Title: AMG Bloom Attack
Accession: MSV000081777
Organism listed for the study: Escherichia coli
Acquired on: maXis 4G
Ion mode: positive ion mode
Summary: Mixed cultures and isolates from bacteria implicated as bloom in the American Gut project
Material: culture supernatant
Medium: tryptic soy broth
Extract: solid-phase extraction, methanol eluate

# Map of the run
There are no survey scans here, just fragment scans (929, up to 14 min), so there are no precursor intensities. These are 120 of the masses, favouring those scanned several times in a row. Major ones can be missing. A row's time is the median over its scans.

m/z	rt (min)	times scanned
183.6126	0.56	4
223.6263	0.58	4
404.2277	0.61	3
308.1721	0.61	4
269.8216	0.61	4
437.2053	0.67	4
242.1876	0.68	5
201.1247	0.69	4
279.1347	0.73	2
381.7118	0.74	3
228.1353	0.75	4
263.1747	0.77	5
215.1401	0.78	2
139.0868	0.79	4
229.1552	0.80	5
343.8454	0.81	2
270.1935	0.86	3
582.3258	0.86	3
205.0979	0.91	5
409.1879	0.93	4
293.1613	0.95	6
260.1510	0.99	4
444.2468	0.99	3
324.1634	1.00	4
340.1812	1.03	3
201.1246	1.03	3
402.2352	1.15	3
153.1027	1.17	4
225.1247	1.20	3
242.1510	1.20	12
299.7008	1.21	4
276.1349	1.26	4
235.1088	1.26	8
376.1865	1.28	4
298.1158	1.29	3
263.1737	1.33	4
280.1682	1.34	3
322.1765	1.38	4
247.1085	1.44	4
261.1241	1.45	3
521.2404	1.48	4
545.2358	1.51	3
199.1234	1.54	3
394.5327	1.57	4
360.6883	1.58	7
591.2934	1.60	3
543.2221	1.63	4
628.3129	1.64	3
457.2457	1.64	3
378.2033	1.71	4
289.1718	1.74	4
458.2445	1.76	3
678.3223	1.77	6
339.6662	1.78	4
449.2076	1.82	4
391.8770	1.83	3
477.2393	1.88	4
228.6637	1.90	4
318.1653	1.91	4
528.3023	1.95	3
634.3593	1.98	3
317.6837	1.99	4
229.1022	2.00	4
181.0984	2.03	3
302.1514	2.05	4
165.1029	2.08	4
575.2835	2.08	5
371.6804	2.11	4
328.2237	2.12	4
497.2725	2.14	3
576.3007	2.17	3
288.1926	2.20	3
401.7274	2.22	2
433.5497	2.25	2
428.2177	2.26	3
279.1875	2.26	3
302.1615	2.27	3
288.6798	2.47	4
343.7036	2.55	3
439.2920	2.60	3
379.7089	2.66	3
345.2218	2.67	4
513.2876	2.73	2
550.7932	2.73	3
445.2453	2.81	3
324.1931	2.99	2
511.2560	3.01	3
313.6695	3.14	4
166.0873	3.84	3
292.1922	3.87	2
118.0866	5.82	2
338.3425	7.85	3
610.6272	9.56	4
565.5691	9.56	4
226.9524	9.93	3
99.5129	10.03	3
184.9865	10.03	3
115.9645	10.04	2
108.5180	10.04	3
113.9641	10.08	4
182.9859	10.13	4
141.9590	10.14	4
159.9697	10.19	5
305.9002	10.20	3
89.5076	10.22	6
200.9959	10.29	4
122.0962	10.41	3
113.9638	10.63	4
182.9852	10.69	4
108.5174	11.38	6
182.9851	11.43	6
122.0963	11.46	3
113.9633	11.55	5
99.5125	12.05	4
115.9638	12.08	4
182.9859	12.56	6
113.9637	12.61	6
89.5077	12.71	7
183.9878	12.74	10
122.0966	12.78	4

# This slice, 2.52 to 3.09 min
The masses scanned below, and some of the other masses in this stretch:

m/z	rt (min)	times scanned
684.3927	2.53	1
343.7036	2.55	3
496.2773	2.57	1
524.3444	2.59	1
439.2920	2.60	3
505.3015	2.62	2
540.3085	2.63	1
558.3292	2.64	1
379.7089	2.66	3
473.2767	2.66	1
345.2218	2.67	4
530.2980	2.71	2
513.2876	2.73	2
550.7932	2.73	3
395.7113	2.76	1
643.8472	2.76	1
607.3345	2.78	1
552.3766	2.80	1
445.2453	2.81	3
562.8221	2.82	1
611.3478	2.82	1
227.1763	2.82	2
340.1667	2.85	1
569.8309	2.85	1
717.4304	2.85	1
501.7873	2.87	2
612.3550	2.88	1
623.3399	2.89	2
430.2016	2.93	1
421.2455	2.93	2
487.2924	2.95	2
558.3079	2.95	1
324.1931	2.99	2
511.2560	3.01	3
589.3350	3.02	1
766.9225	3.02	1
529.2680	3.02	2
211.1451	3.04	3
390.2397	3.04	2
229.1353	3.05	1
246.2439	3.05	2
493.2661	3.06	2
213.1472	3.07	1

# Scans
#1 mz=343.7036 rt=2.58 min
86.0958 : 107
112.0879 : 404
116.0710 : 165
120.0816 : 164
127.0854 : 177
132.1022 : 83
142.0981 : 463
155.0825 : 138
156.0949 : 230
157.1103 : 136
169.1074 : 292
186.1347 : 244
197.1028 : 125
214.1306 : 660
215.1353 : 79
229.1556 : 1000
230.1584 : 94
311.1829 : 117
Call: By mass alone: 116.0710 C5H10NO2+, 86.0958 C5H12N+.

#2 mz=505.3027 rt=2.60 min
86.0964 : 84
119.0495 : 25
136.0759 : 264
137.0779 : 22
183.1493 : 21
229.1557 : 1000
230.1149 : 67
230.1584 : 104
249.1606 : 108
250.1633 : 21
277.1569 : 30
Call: Tentatively CCC(C)C(NC(=O)C1CCCN1C(=O)C(NC(=O)C(N)Cc1ccc(O)cc1)C(C)CC)C(=O)O or a related isomer (C26H40N4O6, [M+H]+).
Peak assignments: 229.1557 C11H21N2O3+ | 136.0759 C8H10NO+ | 86.0964 C5H12N+
Ranked candidates for C26H40N4O6 [M+H]+: CCC(C)C(NC(=O)C1CCCN1C(=O)C(NC(=O)C(N)Cc1ccc(O)cc1)C(C)CC)C(=O)O: 38% | CCC(C)C(NC(=O)C1CCCN1C(=O)C(CC(C)C)NC(=O)C(N)Cc1ccc(O)cc1)C(=O)O (in silico): 3% | CCC(C)C(NC(=O)C(N)Cc1ccc(O)cc1)C(=O)N1CCCC1C(=O)NC(CC(C)C)C(=O)O (in silico): 3% | not listed: 56%

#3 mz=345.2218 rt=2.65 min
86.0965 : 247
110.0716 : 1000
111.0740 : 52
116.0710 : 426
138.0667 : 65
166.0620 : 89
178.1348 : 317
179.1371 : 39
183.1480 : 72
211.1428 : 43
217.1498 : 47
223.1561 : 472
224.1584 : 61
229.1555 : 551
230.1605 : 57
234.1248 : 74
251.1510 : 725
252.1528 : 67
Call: Probably not a sample metabolite as such: magnesium adduct ion, MgC13H34N2O5Na+.

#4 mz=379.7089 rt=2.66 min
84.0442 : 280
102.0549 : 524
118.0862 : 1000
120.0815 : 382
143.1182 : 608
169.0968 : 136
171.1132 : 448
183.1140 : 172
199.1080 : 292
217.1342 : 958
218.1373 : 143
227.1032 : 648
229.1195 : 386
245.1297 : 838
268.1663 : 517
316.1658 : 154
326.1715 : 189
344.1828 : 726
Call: By mass alone: 118.0862 C5H12NO2+, 102.0549 C4H8NO2+.

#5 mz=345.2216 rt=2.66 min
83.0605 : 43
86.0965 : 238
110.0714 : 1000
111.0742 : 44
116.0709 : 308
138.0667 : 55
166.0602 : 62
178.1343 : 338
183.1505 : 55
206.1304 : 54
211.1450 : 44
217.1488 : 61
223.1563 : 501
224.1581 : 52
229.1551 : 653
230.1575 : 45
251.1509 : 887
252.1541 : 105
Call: Probably not a sample metabolite as such: magnesium adduct ion, MgC13H34N2O5Na+.

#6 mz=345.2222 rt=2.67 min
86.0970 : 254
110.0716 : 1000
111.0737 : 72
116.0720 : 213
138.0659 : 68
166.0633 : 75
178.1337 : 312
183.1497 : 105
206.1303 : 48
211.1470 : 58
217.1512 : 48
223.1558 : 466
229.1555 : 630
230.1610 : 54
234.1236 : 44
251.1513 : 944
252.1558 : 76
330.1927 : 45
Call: Probably not a sample metabolite as such: magnesium adduct ion, MgC13H34N2O5Na+.

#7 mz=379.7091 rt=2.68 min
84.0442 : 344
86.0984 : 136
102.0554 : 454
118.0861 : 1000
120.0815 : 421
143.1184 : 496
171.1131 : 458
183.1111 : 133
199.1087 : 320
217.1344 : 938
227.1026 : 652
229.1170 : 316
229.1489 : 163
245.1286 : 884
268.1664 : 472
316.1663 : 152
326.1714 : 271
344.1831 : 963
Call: By mass alone: 118.0861 C5H12NO2+, 102.0554 C4H8NO2+.

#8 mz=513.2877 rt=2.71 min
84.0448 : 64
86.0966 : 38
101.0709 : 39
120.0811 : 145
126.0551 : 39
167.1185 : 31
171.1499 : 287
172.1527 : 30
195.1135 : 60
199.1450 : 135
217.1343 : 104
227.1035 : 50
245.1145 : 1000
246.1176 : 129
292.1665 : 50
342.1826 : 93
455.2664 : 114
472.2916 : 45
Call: By mass alone: 120.0811 C8H10N+, 84.0448 C4H6NO+.

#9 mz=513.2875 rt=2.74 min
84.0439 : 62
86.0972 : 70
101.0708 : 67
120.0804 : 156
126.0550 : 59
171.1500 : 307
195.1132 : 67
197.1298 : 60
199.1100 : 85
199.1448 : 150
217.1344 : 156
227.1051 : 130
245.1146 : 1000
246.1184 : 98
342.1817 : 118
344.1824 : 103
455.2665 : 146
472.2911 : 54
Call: By mass alone: 101.0708 C4H9N2O+, 86.0972 C5H12N+.

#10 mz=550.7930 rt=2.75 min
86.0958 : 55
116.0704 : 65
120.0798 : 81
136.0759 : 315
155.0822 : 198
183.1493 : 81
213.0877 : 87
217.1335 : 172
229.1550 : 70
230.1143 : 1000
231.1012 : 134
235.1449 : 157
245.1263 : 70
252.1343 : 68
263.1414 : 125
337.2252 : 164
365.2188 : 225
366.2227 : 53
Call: By mass alone: 116.0704 C5H10NO2+, 86.0958 C5H12N+.

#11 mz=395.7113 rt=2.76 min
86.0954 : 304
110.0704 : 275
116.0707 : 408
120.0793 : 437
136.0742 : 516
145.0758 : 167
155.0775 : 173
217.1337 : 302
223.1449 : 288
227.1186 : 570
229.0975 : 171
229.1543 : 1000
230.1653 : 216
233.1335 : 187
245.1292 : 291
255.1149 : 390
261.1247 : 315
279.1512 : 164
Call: By mass alone: 116.0707 C5H10NO2+, 86.0954 C5H12N+.

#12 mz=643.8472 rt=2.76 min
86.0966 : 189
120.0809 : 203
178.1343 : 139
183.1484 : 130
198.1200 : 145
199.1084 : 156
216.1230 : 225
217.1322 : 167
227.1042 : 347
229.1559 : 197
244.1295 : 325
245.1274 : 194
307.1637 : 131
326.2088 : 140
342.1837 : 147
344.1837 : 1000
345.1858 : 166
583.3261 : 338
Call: By mass alone: 120.0809 C8H10N+, 86.0966 C5H12N+.

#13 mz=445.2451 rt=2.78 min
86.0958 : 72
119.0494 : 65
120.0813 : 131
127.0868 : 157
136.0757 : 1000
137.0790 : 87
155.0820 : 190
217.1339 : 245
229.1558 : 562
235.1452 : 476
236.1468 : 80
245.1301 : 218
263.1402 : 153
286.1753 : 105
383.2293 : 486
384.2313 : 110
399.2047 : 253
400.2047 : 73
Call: Precursor loses C2H6O to 399.2047. By mass alone: 120.0813 C8H10N+, 86.0958 C5H12N+.

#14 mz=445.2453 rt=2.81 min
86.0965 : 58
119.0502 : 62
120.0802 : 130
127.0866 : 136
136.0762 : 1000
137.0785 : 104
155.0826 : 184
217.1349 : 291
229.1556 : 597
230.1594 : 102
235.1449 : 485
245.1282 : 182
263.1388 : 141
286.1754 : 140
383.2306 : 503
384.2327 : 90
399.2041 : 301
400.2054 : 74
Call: Precursor loses C2H6O to 399.2041. By mass alone: 86.0965 C5H12N+. Candidate ion formulas, none certain: C23H33N4O5+ 0.09.

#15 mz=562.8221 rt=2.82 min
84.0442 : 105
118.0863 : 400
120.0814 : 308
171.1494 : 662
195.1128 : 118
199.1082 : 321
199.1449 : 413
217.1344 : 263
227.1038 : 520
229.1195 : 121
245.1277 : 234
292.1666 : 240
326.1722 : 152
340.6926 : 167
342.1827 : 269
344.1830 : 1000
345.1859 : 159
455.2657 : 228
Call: By mass alone: 118.0863 C5H12NO2+.

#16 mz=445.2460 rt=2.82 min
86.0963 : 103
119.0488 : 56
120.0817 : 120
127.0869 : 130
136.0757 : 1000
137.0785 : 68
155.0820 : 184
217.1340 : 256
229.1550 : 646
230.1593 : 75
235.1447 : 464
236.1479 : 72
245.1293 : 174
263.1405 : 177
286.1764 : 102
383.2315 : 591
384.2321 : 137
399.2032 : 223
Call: Precursor loses C2H6O to 399.2032. By mass alone: 86.0963 C5H12N+. Candidate ion formulas, none certain: C23H33N4O5+ 0.09.

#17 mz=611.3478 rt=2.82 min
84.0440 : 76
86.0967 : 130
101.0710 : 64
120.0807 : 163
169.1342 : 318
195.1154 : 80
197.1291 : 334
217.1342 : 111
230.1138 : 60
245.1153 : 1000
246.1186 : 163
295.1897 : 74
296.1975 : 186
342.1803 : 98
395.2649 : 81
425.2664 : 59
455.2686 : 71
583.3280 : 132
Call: By mass alone: 120.0807 C8H10N+, 101.0710 C4H9N2O+, 86.0967 C5H12N+.

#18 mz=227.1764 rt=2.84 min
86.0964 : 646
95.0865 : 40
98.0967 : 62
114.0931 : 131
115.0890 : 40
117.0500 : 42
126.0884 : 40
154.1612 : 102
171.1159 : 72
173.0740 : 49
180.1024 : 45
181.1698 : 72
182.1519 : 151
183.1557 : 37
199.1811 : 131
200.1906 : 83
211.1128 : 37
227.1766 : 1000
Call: Ion C12H23N2O2+, likely [M+H]+ of C12H22N2O2; structure open. Class: Carboxylic acids and derivatives. A better scan would help confirm this.
Peak assignments: 227.1766 C12H23N2O2+ (precursor) | 199.1811 C11H23N2O+ loss of CO | 182.1519 C11H20NO+ loss of CH3NO | 181.1698 C11H21N2+ loss of CH2O2 | 98.0967 C6H12N+ loss of C6H11NO2 | 95.0865 C7H11+ loss of C5H12N2O2 | 86.0964 C5H12N+ loss of C7H11NO2
Ranked candidates for C12H22N2O2 [M+H]+: Cyclo(L-leucyl-leucyl), CC(C)CC1NC(=O)C(CC(C)C)NC1=O: 40% | Cyclo-(Leu-Ile), CCC(C)C1N=C(O)C(CC(C)C)N=C1O: 9% | cyclo(L-isoleucyl-isoleucyl), CCC(C)C1NC(=O)C(C(C)CC)NC1=O: 5% | not listed: 46%

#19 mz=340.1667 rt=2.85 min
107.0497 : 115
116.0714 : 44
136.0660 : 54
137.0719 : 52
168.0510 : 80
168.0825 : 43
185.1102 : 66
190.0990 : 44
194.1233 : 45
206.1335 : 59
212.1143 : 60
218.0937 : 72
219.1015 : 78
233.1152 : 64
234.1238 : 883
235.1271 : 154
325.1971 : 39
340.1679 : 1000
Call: Ion formula probably C19H22N3O3+.
Peak assignments: 340.1679 C19H22N3O3+ (precursor) | 234.1238 C12H16N3O2+ loss of C7H6O | 219.1015 C13H15O3+ loss of C6H7N3 | 137.0719 C7H9N2O+ | 116.0714 C5H10NO2+ | 107.0497 C7H7O+

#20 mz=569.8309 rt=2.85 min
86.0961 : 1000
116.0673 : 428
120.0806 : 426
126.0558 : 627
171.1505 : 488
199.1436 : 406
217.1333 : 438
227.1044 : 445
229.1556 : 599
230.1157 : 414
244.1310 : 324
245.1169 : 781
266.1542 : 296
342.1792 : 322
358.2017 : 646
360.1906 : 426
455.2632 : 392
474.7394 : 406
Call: By mass alone: 171.1505 C9H19N2O+, 86.0961 C5H12N+.

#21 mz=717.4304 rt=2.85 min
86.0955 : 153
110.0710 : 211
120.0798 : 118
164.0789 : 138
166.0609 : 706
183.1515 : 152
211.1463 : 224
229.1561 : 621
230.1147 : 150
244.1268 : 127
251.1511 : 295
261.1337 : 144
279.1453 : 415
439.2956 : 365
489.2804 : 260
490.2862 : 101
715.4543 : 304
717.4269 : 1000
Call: Ion C35H57N8O8+, likely [M+H]+ of C35H56N8O8; structure open.
Peak assignments: 717.4269 C35H57N8O8+ (precursor) | 211.1463 C16H19+ | 166.0609 C7H8N3O2+ | 120.0798 C8H10N+ | 110.0710 C5H8N3+ | 86.0955 C5H12N+

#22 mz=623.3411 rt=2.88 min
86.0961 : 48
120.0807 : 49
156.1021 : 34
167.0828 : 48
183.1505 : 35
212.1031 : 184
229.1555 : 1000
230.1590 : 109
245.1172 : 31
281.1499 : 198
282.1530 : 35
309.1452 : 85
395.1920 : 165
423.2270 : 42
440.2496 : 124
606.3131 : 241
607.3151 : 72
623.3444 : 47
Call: Ion C29H47N6O9+, likely [M+H]+ of C29H46N6O9; structure open.
Peak assignments: 623.3444 C29H47N6O9+ (precursor) | 606.3131 C29H44N5O9+ loss of NH3 | 423.2270 C20H31N4O6+ | 395.1920 C18H27N4O6+ | 229.1555 C11H21N2O3+ | 212.1031 C9H14N3O3+ | 167.0828 C8H11N2O2+ | 120.0807 C8H10N+ | 86.0961 C5H12N+

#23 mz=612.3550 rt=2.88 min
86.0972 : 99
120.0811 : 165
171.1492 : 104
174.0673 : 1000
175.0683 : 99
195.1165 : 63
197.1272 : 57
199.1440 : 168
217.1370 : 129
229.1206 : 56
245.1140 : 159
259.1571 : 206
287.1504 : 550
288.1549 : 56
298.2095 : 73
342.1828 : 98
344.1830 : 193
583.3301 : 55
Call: By mass alone: 120.0811 C8H10N+, 86.0972 C5H12N+.

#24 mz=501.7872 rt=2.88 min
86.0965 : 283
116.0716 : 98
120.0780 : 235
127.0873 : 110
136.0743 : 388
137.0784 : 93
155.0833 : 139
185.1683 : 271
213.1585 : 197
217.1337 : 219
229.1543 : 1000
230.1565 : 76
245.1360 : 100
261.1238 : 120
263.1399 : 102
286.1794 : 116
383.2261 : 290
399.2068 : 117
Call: By mass alone: 116.0716 C5H10NO2+, 86.0965 C5H12N+.

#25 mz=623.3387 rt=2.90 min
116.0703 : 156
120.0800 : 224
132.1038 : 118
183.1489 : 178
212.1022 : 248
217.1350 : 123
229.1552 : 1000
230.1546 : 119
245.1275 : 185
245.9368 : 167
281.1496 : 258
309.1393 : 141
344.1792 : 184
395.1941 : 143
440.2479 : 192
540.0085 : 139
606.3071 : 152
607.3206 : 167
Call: Ion formula probably C29H47N6O9+.
Peak assignments: 606.3071 C29H44N5O9+ loss of NH3 | 440.2479 C20H34N5O6+ loss of C9H13NO3 | 395.1941 C18H27N4O6+ | 245.1275 C14H17N2O2+ | 230.1546 C15H20NO+ | 229.1552 C11H21N2O3+ | 217.1350 C13H17N2O+ | 212.1022 C9H14N3O3+ | 183.1489 C10H19N2O+ | 120.0800 C8H10N+ | 116.0703 C5H10NO2+

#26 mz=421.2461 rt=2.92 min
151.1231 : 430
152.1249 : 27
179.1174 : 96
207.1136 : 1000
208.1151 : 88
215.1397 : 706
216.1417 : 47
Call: Ion C21H33N4O5+, likely [M+H]+ of C21H32N4O5; structure open. Class: Carboxylic acids and derivatives.
Peak assignments: 215.1397 C10H19N2O3+ | 207.1136 C11H15N2O2+ | 179.1174 C10H15N2O+ | 151.1231 C9H15N2+

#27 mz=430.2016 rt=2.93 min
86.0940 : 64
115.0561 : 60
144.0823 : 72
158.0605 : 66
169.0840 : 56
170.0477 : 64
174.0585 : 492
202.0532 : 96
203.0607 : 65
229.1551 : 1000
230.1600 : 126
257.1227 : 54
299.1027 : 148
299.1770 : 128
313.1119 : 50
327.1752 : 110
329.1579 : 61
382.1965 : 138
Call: Ion C19H32N3O6S+, likely [M+H]+ of C19H31N3O6S; structure open. Class: Carboxylic acids and derivatives. A better scan would help confirm this.
Peak assignments: 382.1965 C18H28N3O6+ loss of CH4S | 327.1752 C16H27N2O3S+ loss of C3H5NO3 | 299.1027 C13H19N2O4S+ loss of C6H13NO2 | 229.1551 C11H21N2O3+ | 202.0532 C8H12NO3S+ | 174.0585 C7H12NO2S+ | 170.0477 C4H12NO4S+ | 158.0605 C10H8NO+ | 144.0823 C7H14NS+ | 115.0561 C6H11S+

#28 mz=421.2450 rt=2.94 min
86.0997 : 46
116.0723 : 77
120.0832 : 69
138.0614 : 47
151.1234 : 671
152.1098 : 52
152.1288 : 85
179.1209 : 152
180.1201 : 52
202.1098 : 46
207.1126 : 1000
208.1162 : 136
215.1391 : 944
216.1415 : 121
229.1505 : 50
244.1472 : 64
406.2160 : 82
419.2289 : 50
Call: Ion C21H33N4O5+, likely [M+H]+ of C21H32N4O5; structure open. Class: Carboxylic acids and derivatives.
Peak assignments: 215.1391 C10H19N2O3+ | 207.1126 C11H15N2O2+ | 151.1234 C9H15N2+

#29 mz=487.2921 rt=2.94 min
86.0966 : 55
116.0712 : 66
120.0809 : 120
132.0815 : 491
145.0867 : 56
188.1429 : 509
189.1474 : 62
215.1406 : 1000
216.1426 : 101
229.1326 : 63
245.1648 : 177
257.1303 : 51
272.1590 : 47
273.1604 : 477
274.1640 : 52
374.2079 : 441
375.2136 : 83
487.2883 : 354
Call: Ion C26H39N4O5+, likely [M+H]+ of C26H38N4O5; structure open.
Peak assignments: 487.2883 C26H39N4O5+ (precursor) | 273.1604 C16H21N2O2+ | 272.1590 C12H22N3O4+ | 245.1648 C15H21N2O+ | 229.1326 C14H17N2O+ | 188.1429 C13H18N+ | 145.0867 C7H13O3+ | 132.0815 C9H10N+ | 120.0809 C8H10N+ | 116.0712 C5H10NO2+ | 86.0966 C5H12N+

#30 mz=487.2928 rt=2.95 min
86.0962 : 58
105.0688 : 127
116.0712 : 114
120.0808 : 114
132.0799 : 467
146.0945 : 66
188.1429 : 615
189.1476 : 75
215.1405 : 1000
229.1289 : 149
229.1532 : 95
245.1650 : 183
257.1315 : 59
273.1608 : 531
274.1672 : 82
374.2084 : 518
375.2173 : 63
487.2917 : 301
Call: Ion C26H39N4O5+, likely [M+H]+ of C26H38N4O5; structure open.
Peak assignments: 487.2917 C26H39N4O5+ (precursor) | 273.1608 C16H21N2O2+ | 257.1315 C20H17+ | 245.1650 C15H21N2O+ | 229.1532 C11H21N2O3+ | 229.1289 C9H17N4O3+ | 188.1429 C13H18N+ | 146.0945 C10H12N+ | 132.0799 C9H10N+ | 120.0808 C8H10N+ | 116.0712 C5H10NO2+ | 105.0688 C8H9+ | 86.0962 C5H12N+

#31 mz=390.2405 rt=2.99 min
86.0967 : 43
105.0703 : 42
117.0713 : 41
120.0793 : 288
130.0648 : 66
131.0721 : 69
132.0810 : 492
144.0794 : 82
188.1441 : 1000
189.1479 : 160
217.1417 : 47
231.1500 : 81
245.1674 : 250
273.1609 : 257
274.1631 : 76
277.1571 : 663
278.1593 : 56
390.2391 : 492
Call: Ion formula probably C21H32N3O4+.
Peak assignments: 390.2391 C21H32N3O4+ (precursor) | 277.1571 C20H21O+ | 273.1609 C16H21N2O2+ loss of C5H11NO2 | 231.1500 C14H19N2O+ loss of C7H13NO3 | 217.1417 C11H21O4+ loss of C10H11N3 | 188.1441 C13H18N+ | 144.0794 C10H10N+ | 132.0810 C9H10N+ | 130.0648 C9H8N+ | 120.0793 C8H10N+ | 117.0713 C9H9+ | 105.0703 C8H9+ | 86.0967 C5H12N+

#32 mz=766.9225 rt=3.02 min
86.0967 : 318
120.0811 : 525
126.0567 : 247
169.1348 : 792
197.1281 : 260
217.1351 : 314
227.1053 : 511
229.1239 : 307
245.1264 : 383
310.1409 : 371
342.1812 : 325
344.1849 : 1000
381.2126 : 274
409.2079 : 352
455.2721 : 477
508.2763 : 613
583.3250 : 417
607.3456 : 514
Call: By mass alone: 169.1348 C9H17N2O+, 120.0811 C8H10N+, 86.0967 C5H12N+.

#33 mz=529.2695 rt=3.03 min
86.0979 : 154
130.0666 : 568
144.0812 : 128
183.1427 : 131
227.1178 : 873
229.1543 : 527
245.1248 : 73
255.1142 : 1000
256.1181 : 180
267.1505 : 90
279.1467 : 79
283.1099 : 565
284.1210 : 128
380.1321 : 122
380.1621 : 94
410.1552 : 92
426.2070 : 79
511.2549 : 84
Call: Ion formula probably C27H37N4O7+. This ion alone may not settle the call.
Peak assignments: 511.2549 C27H35N4O6+ loss of H2O | 410.1552 C23H24NO6+ loss of C4H13N3O | 284.1210 C12H18N3O5+ | 267.1505 C17H19N2O+ | 245.1248 C9H17N4O4+ | 229.1543 C11H21N2O3+ | 227.1178 C14H15N2O+ | 144.0812 C10H10N+ | 86.0979 C5H12N+

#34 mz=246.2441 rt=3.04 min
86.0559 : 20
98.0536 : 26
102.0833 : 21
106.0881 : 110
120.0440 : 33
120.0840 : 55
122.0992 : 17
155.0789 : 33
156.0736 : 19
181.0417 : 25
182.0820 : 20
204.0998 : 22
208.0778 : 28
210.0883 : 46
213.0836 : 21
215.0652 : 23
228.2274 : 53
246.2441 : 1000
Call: Ion formula C14H32NO2+; adduct and structure open. A better scan would help confirm this.

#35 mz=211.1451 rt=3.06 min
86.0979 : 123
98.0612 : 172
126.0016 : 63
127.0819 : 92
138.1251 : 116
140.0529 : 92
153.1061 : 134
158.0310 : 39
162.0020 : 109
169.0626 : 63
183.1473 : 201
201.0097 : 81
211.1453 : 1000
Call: Ion C11H19N2O2+, likely [M+H]+ of C11H18N2O2; structure open.

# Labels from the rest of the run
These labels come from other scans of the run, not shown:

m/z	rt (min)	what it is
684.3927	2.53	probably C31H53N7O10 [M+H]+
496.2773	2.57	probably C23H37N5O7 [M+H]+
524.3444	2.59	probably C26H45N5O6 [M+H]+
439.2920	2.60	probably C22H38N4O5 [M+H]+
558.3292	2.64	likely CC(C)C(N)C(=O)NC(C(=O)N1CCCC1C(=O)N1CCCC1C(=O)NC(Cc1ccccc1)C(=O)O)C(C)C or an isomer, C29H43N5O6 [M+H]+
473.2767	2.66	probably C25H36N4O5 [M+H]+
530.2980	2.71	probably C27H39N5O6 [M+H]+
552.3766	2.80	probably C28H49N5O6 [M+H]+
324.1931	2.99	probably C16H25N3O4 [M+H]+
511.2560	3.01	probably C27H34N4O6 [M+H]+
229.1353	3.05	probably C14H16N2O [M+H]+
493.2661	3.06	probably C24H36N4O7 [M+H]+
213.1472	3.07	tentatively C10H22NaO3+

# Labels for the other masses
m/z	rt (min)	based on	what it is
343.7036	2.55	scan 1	unknown
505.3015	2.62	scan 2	tentatively CCC(C)C(NC(=O)C1CCCN1C(=O)C(NC(=O)C(N)Cc1ccc(O)cc1)C(C)CC)C(=O)O or an isomer, C26H40N4O6 [M+H]+
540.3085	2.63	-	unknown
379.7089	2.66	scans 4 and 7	unknown
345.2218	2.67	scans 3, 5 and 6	probably a magnesium adduct ion
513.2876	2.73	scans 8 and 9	unknown
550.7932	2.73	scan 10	unknown
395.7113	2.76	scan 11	unknown
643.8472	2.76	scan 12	unknown
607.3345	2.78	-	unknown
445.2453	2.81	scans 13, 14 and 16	unknown
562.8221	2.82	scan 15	unknown
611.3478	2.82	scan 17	unknown
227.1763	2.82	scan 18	probably C12H22N2O2 [M+H]+
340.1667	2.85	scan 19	tentatively C19H22N3O3+
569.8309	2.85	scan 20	unknown
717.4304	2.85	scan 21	probably C35H56N8O8 [M+H]+
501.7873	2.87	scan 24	unknown
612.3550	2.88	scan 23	unknown
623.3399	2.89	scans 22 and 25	probably C29H46N6O9 [M+H]+
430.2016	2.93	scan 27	probably C19H31N3O6S [M+H]+
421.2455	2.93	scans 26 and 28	probably C21H32N4O5 [M+H]+
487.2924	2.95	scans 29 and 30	probably C26H38N4O5 [M+H]+
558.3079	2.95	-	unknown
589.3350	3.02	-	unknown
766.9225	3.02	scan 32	unknown
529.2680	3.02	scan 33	tentatively C27H37N4O7+
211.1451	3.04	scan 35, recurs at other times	probably C11H18N2O2 [M+H]+ (perhaps background, or a peak's tail)
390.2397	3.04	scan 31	tentatively C21H32N3O4+
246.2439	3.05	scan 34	probably C14H32NO2+